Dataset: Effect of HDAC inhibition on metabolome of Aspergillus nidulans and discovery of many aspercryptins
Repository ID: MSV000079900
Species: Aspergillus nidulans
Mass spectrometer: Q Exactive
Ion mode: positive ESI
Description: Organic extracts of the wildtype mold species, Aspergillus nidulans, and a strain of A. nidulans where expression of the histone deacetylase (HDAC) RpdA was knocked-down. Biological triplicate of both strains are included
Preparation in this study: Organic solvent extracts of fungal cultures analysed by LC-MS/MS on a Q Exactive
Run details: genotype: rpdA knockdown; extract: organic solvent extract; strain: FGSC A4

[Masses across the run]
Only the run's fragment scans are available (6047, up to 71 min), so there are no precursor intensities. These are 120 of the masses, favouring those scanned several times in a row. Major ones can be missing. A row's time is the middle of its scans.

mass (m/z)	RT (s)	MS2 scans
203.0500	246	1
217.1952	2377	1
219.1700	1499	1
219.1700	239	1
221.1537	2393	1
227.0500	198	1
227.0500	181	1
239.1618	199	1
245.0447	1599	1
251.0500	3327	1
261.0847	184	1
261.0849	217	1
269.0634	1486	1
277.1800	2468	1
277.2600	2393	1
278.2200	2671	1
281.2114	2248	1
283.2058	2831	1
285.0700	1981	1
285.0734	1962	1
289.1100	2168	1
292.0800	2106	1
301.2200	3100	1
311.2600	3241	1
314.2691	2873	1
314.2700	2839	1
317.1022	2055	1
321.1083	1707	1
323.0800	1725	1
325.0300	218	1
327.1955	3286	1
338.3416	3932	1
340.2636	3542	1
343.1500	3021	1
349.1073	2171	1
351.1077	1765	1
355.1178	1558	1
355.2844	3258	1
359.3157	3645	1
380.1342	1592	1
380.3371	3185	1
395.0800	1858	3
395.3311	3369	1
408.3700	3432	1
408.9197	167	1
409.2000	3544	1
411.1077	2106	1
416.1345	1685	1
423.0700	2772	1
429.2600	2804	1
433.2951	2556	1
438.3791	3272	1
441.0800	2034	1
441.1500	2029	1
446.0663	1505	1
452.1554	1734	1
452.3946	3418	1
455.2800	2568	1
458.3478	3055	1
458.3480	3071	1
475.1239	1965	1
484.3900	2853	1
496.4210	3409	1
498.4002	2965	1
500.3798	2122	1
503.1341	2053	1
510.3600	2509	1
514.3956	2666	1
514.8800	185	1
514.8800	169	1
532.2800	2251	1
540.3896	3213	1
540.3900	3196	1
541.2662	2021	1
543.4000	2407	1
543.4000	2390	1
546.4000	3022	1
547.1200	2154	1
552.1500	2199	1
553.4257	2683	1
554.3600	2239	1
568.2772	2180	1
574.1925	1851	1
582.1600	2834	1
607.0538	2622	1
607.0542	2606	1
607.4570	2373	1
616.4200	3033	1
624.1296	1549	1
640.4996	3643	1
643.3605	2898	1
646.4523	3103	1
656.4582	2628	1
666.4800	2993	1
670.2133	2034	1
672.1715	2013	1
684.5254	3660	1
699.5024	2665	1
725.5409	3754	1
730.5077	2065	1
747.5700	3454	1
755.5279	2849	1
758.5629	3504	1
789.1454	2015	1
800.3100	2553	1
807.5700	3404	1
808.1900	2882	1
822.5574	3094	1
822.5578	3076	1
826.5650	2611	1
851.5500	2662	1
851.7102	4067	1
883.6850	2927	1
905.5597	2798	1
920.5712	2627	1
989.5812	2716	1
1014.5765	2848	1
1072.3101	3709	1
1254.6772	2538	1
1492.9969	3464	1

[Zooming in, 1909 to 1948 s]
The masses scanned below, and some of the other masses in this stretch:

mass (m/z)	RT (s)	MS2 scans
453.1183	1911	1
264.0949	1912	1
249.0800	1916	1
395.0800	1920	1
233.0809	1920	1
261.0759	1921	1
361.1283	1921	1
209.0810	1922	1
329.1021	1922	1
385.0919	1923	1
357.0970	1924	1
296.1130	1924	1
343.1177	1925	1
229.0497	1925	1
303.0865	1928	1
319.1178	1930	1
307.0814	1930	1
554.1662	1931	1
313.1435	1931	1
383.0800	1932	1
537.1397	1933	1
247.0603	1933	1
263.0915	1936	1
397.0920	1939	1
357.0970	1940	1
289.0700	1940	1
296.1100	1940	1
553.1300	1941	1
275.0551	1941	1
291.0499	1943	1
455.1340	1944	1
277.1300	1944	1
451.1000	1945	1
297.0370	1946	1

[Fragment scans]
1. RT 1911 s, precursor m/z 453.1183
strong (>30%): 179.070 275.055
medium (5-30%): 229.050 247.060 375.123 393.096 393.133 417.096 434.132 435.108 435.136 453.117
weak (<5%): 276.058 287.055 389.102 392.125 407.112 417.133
Reads as calcium adduct ion (CaC17H30O9Cl+). Confidence 0.51.

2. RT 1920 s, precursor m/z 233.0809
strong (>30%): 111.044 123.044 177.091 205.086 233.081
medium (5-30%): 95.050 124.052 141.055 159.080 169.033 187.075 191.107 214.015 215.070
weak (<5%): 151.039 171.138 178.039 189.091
The ion is C13H13O4+. Confidence 0.99.
Fragment ions:
233.081 = precursor
215.070 = C13H11O3+ loss of H2O
205.086 = C12H13O3+ loss of CO
187.075 = C12H11O2+ loss of CH2O2
177.091 = C11H13O2+ loss of C2O2
159.080 = C11H11O+ loss of C2H2O3
151.039 = C8H7O3+ loss of C5H6O
141.055 = C7H9O3+ loss of C6H4O
124.052 = C7H8O2+•
123.044 = C7H7O2+
111.044 = C6H7O2+
95.050 = C6H7O+

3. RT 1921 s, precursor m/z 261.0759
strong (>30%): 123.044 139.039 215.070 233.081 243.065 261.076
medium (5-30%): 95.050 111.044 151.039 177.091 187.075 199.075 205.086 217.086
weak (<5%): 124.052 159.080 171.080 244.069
The ion is C14H13O5+. Confidence 0.99.
Fragment ions:
261.076 = precursor
243.065 = C14H11O4+ loss of H2O
233.081 = C13H13O4+ loss of CO
217.086 = C13H13O3+ loss of CO2
215.070 = C13H11O3+ loss of CH2O2
205.086 = C12H13O3+ loss of C2O2
199.075 = C13H11O2+ loss of CH2O3
187.075 = C12H11O2+ loss of C2H2O3
177.091 = C11H13O2+ loss of C3O3
171.080 = C12H11O+ loss of C2H2O4
159.080 = C11H11O+
151.039 = C8H7O3+
139.039 = C7H7O3+
123.044 = C7H7O2+
111.044 = C6H7O2+
95.050 = C6H7O+

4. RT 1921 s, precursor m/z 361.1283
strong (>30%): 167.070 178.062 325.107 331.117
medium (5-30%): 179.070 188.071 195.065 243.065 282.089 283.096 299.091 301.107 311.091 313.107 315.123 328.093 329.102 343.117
Ion C19H21O7+, likely [M+H]+ of C19H20O7; structure open. Confidence 0.84.
Fragment ions:
329.102 = C18H17O6+ loss of CH4O
313.107 = C18H17O5+ loss of CH4O2
311.091 = C18H15O5+
301.107 = C17H17O5+ loss of C2H4O2
299.091 = C17H15O5+ loss of C2H6O2
243.065 = C14H11O4+
195.065 = C10H11O4+
179.070 = C10H11O3+
178.062 = C10H10O3+•
167.070 = C9H11O3+

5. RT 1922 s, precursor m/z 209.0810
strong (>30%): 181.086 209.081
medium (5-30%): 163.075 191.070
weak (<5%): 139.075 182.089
The ion is C11H13O4+. Confidence 1.00.
Fragment ions:
209.081 = precursor
191.070 = C11H11O3+ loss of H2O
181.086 = C10H13O3+ loss of CO
163.075 = C10H11O2+ loss of CH2O2

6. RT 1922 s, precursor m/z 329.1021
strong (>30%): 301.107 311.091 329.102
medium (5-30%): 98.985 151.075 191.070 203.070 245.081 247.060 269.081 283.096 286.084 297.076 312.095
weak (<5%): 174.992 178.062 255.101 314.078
Ion C18H17O6+, likely [M+H]+ of C18H16O6; structure open. Confidence 0.78.
Fragment ions:
329.102 = precursor
301.107 = C17H17O5+ loss of CO
297.076 = C17H13O5+ loss of CH4O
286.084 = C16H14O5+•
283.096 = C17H15O4+ loss of CH2O2
269.081 = C16H13O4+ loss of C2H4O2
247.060 = C13H11O5+ loss of C5H6O
245.081 = C14H13O4+ loss of C4H4O2
203.070 = C12H11O3+
191.070 = C11H11O3+
151.075 = C9H11O2+

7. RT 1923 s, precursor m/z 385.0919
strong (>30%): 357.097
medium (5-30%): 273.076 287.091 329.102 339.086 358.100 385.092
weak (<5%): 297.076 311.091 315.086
Ion C20H17O8+, likely [M+H]+ of C20H16O8; structure open.

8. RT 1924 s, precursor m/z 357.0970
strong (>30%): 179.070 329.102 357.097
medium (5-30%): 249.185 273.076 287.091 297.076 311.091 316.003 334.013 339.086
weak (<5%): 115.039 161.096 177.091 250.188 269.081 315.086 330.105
Ion C19H17O7+, likely [M+H]+ of C19H16O7; structure open. Confidence 0.73.
Fragment ions:
357.097 = precursor
339.086 = C19H15O6+ loss of H2O
297.076 = C17H13O5+ loss of C2H4O2
287.091 = C16H15O5+ loss of C3H2O2
273.076 = C15H13O5+ loss of C4H4O2
269.081 = C16H13O4+ loss of C3H4O3
179.070 = C10H11O3+
177.091 = C11H13O2+
161.096 = C11H13O+

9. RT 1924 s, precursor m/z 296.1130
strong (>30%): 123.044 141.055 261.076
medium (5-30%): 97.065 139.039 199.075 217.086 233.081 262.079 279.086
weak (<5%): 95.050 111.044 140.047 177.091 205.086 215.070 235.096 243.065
Ion C14H18NO6+, likely [M+NH4]+ of C14H14O6; structure open. Confidence 1.00.
Fragment ions:
279.086 = C14H15O6+ loss of NH3
261.076 = C14H13O5+ loss of H2O + NH3
243.065 = C14H11O4+ loss of 2 H2O + NH3
235.096 = C13H15O4+ loss of CH3NO2
233.081 = C13H13O4+ loss of CH5NO2
217.086 = C13H13O3+ loss of CH5NO3
215.070 = C13H11O3+
199.075 = C13H11O2+
141.055 = C7H9O3+
139.039 = C7H7O3+
123.044 = C7H7O2+
97.065 = C6H9O+

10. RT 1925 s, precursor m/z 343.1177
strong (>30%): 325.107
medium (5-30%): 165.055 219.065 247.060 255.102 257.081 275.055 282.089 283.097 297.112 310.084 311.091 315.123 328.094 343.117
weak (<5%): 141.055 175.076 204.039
The ion is C19H19O6+. Confidence 1.00.
Fragment ions:
343.117 = precursor
325.107 = C19H17O5+ loss of H2O
315.123 = C18H19O5+ loss of CO
311.091 = C18H15O5+ loss of CH4O
297.112 = C18H17O4+ loss of CH2O2
283.097 = C17H15O4+ loss of C2H4O2
282.089 = C17H14O4+•
275.055 = C14H11O6+ loss of C5H8
257.081 = C15H13O4+ loss of C4H6O2
255.102 = C16H15O3+ loss of C3H4O3
247.060 = C13H11O5+ loss of C6H8O
219.065 = C12H11O4+
175.076 = C11H11O2+
165.055 = C9H9O3+
141.055 = C7H9O3+

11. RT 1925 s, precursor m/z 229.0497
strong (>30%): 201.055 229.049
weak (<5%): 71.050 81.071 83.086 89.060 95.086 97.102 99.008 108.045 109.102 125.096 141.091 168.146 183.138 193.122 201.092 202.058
Tentative composition C13H9O4+. Confidence 0.78.
Fragment ions:
229.049 = precursor
201.055 = C12H9O3+ loss of CO

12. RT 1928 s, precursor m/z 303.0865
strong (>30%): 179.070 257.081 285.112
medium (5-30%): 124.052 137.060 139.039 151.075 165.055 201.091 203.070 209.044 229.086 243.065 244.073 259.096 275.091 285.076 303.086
Ion C16H15O6+, likely [M+H]+ of C16H14O6; structure open. Confidence 0.90.
Fragment ions:
303.086 = precursor
285.076 = C16H13O5+ loss of H2O
259.096 = C15H15O4+ loss of CO2
244.073 = C14H12O4+•
243.065 = C14H11O4+ loss of C2H4O2
229.086 = C14H13O3+ loss of C2H2O3
209.044 = C10H9O5+ loss of C6H6O
203.070 = C12H11O3+
201.091 = C13H13O2+
179.070 = C10H11O3+
165.055 = C9H9O3+
151.075 = C9H11O2+
139.039 = C7H7O3+
137.060 = C8H9O2+

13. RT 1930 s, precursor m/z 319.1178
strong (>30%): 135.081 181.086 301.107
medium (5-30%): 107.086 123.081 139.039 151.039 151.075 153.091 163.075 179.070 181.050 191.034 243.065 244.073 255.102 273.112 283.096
Ion C17H19O6+, likely [M+H]+ of C17H18O6; structure open. Confidence 0.85.
Fragment ions:
301.107 = C17H17O5+ loss of H2O
283.096 = C17H15O4+ loss of 2 H2O
273.112 = C16H17O4+ loss of CH2O2
255.102 = C16H15O3+ loss of CH2O2 + H2O
244.073 = C14H12O4+•
243.065 = C14H11O4+ loss of C3H8O2
191.034 = C10H7O4+
181.086 = C10H13O3+
181.050 = C9H9O4+
179.070 = C10H11O3+
163.075 = C10H11O2+
153.091 = C9H13O2+
151.075 = C9H11O2+
151.039 = C8H7O3+
139.039 = C7H7O3+
135.081 = C9H11O+
123.081 = C8H11O+
107.086 = C8H11+
Chance of each structure for C17H18O6 [M+H]+:
18% Versispiroketal A, CC1=CC(=O)C2(O)CC(C)(O)C1C21Oc2cc(C)cc(O)c2O1
82% none of these

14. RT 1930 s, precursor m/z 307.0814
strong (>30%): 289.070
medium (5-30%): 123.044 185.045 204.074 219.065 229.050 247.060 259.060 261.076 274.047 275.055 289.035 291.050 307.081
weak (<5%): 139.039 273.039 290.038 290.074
Ion C15H15O7+, likely [M+H]+ of C15H14O7; structure open.

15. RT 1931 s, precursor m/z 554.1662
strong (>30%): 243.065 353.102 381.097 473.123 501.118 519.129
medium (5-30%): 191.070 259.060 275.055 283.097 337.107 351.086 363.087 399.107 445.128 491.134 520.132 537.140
Ion C28H28NO11+, likely [M+NH4]+ of C28H24O11; structure open. Confidence 0.97.
Fragment ions:
537.140 = C28H25O11+ loss of NH3
519.129 = C28H23O10+ loss of H2O + NH3
501.118 = C28H21O9+ loss of 2 H2O + NH3
491.134 = C27H23O9+ loss of CH5NO2
473.123 = C27H21O8+
445.128 = C26H21O7+
381.097 = C21H17O7+
363.087 = C21H15O6+
353.102 = C20H17O6+
351.086 = C20H15O6+
337.107 = C20H17O5+
283.097 = C17H15O4+
275.055 = C14H11O6+
259.060 = C14H11O5+
243.065 = C14H11O4+
191.070 = C11H11O3+

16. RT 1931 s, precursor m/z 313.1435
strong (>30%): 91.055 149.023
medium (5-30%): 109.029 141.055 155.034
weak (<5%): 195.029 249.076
The ion is C19H21O4+. Confidence 1.00. Likely class: Benzene and substituted derivatives.
Fragment ions:
155.034 = C7H7O4+
149.023 = C8H5O3+
141.055 = C7H9O3+
109.029 = C6H5O2+
91.055 = C7H7+

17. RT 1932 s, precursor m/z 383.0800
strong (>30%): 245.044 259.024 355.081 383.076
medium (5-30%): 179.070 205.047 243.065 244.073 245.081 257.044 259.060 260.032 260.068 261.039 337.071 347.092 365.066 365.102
Not annotated.

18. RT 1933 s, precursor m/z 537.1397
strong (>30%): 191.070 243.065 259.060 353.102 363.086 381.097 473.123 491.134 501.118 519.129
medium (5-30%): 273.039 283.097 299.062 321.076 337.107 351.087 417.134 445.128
The ion is C28H25O11+. Confidence 0.93.
Fragment ions:
519.129 = C28H23O10+ loss of H2O
501.118 = C28H21O9+ loss of 2 H2O
491.134 = C27H23O9+ loss of CH2O2
473.123 = C27H21O8+ loss of CH2O2 + H2O
445.128 = C26H21O7+ loss of C2H4O4
417.134 = C25H21O6+
381.097 = C21H17O7+
363.086 = C21H15O6+
353.102 = C20H17O6+
351.087 = C20H15O6+
337.107 = C20H17O5+
321.076 = C19H13O5+
299.062 = C9H15O11+
283.097 = C17H15O4+
259.060 = C14H11O5+
243.065 = C14H11O4+
191.070 = C11H11O3+

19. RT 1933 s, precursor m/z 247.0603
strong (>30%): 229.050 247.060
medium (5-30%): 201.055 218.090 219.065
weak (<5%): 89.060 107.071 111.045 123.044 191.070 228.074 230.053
The ion is C13H11O5+. Confidence 1.00.
Fragment ions:
247.060 = precursor
229.050 = C13H9O4+ loss of H2O
219.065 = C12H11O4+ loss of CO
201.055 = C12H9O3+ loss of CH2O2
191.070 = C11H11O3+ loss of C2O2

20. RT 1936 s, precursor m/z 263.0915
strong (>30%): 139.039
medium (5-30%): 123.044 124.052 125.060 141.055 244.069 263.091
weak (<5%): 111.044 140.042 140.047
[M+H]+ of violaceol-II (C14H14O5); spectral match. Cc1cc(O)c(Oc2cc(C)cc(O)c2O)c(O)c1 Alternative with the same formula: violaceol i (Cc1cc(O)c(O)c(Oc2cc(C)cc(O)c2O)c1).
Fragment ions:
263.091 = precursor
141.055 = C7H9O3+
139.039 = C7H7O3+
125.060 = C7H9O2+
123.044 = C7H7O2+
111.044 = C6H7O2+

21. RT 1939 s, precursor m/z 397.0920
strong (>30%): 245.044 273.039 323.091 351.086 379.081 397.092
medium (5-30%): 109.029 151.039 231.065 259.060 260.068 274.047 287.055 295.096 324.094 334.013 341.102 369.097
Ion C21H17O8+, likely [M+H]+ of C21H16O8; structure open.

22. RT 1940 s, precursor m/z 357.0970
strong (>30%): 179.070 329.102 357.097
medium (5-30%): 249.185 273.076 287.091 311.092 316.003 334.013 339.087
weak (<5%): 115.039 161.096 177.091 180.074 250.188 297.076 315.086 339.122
The ion is C19H17O7+. Confidence 1.00.
Fragment ions:
357.097 = precursor
339.087 = C19H15O6+ loss of H2O
329.102 = C18H17O6+ loss of CO
311.092 = C18H15O5+ loss of CH2O2
297.076 = C17H13O5+ loss of C2H4O2
287.091 = C16H15O5+ loss of C3H2O2
273.076 = C15H13O5+ loss of C4H4O2
179.070 = C10H11O3+
177.091 = C11H13O2+

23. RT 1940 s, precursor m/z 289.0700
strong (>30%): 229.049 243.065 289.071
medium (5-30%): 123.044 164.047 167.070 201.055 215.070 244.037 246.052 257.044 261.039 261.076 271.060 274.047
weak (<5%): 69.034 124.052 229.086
Ion C15H13O6+, likely [M+H]+ of C15H12O6; structure open. Confidence 0.84.
Fragment ions:
289.071 = precursor
271.060 = C15H11O5+ loss of H2O
261.076 = C14H13O5+ loss of CO
261.039 = C13H9O6+ loss of C2H4
246.052 = C13H10O5+•
244.037 = C13H8O5+•
243.065 = C14H11O4+ loss of CH2O2
229.049 = C13H9O4+ loss of C2H4O2
215.070 = C13H11O3+ loss of C2H2O3
201.055 = C12H9O3+ loss of C3H4O3
123.044 = C7H7O2+
69.034 = C4H5O+

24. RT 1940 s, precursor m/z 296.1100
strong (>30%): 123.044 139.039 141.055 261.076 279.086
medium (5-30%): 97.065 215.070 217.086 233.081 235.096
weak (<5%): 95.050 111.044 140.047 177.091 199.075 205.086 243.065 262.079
Low-mass fragments fit 139.039 C7H7O3+, 123.044 C7H7O2+, 97.065 C6H9O+.

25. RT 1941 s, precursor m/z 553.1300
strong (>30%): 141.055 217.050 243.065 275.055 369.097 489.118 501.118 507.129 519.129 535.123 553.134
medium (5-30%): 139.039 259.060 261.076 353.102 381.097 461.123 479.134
Low-mass fragments fit 141.055 C7H9O3+, 139.039 C7H7O3+. Ranked ion formulas (unconfirmed): C21H30O15P+ 0.39; C26H26NaO12+ 0.17.

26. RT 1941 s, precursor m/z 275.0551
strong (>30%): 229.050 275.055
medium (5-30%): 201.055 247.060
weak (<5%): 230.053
The ion is C14H11O6+. Confidence 1.00.
Fragment ions:
275.055 = precursor
247.060 = C13H11O5+ loss of CO
229.050 = C13H9O4+ loss of CH2O2
201.055 = C12H9O3+ loss of C2H2O3

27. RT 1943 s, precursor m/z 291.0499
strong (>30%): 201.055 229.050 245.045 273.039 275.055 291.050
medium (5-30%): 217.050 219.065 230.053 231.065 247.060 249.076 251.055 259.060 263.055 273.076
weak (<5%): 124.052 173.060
Ion C14H11O7+, likely [M+H]+ of C14H10O7; structure open. Confidence 0.73.
Fragment ions:
291.050 = precursor
273.039 = C14H9O6+ loss of H2O
263.055 = C13H11O6+ loss of CO
247.060 = C13H11O5+ loss of CO2
245.045 = C13H9O5+ loss of CH2O2
229.050 = C13H9O4+ loss of CH2O3
219.065 = C12H11O4+ loss of C2O3
217.050 = C12H9O4+ loss of C2H2O3
201.055 = C12H9O3+ loss of C2H2O4
173.060 = C11H9O2+

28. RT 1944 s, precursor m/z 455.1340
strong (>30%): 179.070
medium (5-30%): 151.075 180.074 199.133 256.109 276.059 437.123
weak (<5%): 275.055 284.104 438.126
The ion is C24H23O9+. Confidence 0.96.
Fragment ions:
437.123 = C24H21O8+ loss of H2O
275.055 = C14H11O6+
256.109 = C16H16O3+•
179.070 = C10H11O3+
151.075 = C9H11O2+

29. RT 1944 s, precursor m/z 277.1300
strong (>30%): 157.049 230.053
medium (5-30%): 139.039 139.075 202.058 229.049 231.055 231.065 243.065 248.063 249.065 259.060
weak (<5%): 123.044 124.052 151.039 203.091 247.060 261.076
Tentative composition C12H21O7+.

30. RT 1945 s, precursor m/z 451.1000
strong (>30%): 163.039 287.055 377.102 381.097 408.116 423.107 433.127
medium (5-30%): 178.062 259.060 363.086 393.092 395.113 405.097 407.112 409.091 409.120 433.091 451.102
Neutral losses: CO to 423.107, C2H2O to 409.091, CO2 to 407.112, C2H2O3 to 377.102.

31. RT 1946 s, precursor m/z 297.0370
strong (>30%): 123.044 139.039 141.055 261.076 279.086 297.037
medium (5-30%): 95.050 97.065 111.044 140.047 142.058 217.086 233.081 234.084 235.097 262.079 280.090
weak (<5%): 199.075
The ion is C14H10NaO6+. Another ion of the same compound would help confirm this. Much of the strong signal is not assigned to this ion.

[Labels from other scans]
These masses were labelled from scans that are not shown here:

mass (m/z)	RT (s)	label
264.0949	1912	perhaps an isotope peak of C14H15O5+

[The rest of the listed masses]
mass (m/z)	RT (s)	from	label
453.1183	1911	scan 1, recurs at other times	probably a calcium adduct ion (perhaps background, or a peak's tail)
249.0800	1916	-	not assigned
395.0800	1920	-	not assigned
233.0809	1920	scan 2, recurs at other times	C13H13O4+ (perhaps background, or a peak's tail)
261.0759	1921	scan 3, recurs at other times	C14H13O5+ (perhaps background, or a peak's tail)
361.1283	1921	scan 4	probably C19H20O7 [M+H]+
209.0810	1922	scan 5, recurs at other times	C11H13O4+ (perhaps background, or a peak's tail)
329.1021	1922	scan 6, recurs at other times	probably C18H16O6 [M+H]+ (perhaps background, or a peak's tail)
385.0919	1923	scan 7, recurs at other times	probably C20H16O8 [M+H]+ (perhaps background, or a peak's tail)
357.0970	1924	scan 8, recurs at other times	probably C19H16O7 [M+H]+ (perhaps background, or a peak's tail)
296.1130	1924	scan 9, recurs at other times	probably C14H14O6 [M+NH4]+ (perhaps background, or a peak's tail)
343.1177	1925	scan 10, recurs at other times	C19H19O6+ (perhaps background, or a peak's tail)
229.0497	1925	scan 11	tentatively C13H9O4+
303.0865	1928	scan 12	probably C16H14O6 [M+H]+
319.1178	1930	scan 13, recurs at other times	probably C17H18O6 [M+H]+ (perhaps background, or a peak's tail)
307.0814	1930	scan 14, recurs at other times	probably C15H14O7 [M+H]+ (perhaps background, or a peak's tail)
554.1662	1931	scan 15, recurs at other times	probably C28H24O11 [M+NH4]+ (perhaps background, or a peak's tail)
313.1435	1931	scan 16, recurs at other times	C19H21O4+ (perhaps background, or a peak's tail)
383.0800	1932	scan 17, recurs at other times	not assigned (perhaps background, or a peak's tail)
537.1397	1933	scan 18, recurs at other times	C28H25O11+ (perhaps background, or a peak's tail)
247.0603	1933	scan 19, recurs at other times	C13H11O5+ (perhaps background, or a peak's tail)
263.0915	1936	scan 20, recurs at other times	putatively violaceol-II or an isomer, C14H14O5 [M+H]+ (perhaps background, or a peak's tail)
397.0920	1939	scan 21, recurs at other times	probably C21H16O8 [M+H]+ (perhaps background, or a peak's tail)
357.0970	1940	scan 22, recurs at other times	C19H17O7+ (perhaps background, or a peak's tail)
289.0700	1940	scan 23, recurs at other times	probably C15H12O6 [M+H]+ (perhaps background, or a peak's tail)
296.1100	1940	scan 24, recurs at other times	not assigned (perhaps background, or a peak's tail)
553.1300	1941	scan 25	not assigned
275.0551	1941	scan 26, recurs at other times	C14H11O6+ (perhaps background, or a peak's tail)
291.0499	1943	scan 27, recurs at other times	probably C14H10O7 [M+H]+ (perhaps background, or a peak's tail)
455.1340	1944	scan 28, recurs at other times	C24H23O9+ (perhaps background, or a peak's tail)
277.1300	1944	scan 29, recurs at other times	tentatively C12H21O7+ (perhaps background, or a peak's tail)
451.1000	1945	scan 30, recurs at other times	not assigned (perhaps background, or a peak's tail)
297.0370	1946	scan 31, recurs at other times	probably C14H10NaO6+ (the spectrum may be mixed) (perhaps background, or a peak's tail)